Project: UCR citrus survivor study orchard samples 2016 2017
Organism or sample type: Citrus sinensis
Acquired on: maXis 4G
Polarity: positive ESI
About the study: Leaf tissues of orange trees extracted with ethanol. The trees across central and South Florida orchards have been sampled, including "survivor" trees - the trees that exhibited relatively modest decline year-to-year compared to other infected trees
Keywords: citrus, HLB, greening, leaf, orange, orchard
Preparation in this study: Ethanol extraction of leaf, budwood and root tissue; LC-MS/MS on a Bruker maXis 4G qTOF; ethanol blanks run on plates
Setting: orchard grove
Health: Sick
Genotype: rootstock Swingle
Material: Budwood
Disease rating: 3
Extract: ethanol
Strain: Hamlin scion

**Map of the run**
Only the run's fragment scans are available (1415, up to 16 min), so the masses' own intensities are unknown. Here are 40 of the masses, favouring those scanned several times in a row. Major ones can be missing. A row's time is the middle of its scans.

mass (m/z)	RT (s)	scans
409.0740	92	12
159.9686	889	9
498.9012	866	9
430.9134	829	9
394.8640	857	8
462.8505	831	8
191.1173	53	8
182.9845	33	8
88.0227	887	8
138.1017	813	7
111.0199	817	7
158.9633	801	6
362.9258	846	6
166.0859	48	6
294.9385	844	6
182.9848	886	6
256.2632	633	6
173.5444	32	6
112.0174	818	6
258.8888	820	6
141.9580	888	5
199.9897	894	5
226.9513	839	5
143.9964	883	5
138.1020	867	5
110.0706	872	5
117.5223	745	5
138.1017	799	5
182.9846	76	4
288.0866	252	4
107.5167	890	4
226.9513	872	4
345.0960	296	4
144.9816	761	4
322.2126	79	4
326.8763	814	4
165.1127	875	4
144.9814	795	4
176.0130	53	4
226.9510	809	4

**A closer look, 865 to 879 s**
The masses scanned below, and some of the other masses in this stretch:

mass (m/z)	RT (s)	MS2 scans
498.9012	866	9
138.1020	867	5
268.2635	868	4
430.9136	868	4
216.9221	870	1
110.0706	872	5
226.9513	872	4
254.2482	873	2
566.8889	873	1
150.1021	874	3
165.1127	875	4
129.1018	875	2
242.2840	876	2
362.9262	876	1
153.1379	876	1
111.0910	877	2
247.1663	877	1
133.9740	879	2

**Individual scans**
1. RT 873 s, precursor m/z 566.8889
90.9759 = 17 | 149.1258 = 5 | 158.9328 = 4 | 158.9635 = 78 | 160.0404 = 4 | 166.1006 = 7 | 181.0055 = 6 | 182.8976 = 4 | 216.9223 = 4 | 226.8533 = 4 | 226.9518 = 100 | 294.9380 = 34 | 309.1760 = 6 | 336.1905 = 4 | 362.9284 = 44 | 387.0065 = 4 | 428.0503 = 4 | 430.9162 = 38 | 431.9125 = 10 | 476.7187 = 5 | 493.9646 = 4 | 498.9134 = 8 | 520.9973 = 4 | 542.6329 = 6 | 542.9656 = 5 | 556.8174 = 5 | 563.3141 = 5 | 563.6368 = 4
Likely salt cluster ion.

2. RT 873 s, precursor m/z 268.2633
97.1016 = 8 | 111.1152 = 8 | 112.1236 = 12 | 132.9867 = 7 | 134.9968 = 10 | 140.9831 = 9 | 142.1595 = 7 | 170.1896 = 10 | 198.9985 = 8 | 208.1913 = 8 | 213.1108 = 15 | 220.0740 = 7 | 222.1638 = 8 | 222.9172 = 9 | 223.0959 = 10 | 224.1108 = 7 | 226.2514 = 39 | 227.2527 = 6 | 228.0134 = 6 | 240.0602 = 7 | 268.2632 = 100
Best ion formula, uncertain: C17H34NO+.

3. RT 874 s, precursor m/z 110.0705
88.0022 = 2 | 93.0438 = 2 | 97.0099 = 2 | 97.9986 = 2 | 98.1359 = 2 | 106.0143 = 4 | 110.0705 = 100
Ion C5H8N3+, likely [M+H]+ of C5H7N3; structure open.

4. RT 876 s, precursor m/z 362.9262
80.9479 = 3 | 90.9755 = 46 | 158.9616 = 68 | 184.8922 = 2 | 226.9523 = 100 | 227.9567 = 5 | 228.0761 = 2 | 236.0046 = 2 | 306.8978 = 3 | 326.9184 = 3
Likely salt cluster ion.

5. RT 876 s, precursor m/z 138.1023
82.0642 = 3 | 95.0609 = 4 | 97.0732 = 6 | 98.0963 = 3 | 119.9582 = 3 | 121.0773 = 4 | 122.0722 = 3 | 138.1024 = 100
The ion is C7H12N3+.
Peak assignments:
- 82.0642 C5H8N+
- 95.0609 C5H7N2+
- 98.0963 C6H12N+
- 122.0722 C6H8N3+
- 138.1024 C7H12N3+ precursor

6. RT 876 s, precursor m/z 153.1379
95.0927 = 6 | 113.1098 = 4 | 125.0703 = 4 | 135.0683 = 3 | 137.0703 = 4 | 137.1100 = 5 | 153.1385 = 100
Best ion formula, uncertain: C9H17N2+. This scan alone may not settle the call.

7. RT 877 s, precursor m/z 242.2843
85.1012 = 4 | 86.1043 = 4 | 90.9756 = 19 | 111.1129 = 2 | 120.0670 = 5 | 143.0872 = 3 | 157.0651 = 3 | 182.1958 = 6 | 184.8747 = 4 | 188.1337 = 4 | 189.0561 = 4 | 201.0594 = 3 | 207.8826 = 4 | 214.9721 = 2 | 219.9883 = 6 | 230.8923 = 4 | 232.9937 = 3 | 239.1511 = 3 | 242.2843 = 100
Best ion formula, uncertain: C16H36N+.

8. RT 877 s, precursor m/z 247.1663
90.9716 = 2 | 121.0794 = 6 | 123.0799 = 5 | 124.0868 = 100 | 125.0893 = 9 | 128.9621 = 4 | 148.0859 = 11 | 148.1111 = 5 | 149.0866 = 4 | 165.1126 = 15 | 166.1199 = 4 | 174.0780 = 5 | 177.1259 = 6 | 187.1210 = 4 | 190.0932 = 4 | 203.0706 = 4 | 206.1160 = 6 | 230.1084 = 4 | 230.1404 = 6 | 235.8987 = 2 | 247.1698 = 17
Best ion formula, uncertain: C12H19N6+.
Peak assignments:
- 124.0868 C6H10N3+
- 148.0859 C8H10N3+
- 165.1126 C8H13N4+
- 174.0780 C8H8N5+
- 230.1404 C12H16N5+

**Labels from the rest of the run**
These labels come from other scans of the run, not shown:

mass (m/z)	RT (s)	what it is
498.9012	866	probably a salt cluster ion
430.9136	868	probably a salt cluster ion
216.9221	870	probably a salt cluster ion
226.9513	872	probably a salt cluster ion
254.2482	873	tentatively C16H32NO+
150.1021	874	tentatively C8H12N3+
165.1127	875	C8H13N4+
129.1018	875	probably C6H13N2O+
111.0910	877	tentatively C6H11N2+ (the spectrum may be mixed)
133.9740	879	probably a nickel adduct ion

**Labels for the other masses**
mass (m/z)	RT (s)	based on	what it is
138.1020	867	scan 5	C7H12N3+
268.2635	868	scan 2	tentatively C17H34NO+
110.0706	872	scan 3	probably C5H7N3 [M+H]+
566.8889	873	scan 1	probably a salt cluster ion
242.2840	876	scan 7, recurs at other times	tentatively C16H36N+ (perhaps background, or a peak's tail)
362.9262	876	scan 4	probably a salt cluster ion
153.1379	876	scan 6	tentatively C9H17N2+
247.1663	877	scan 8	tentatively C12H19N6+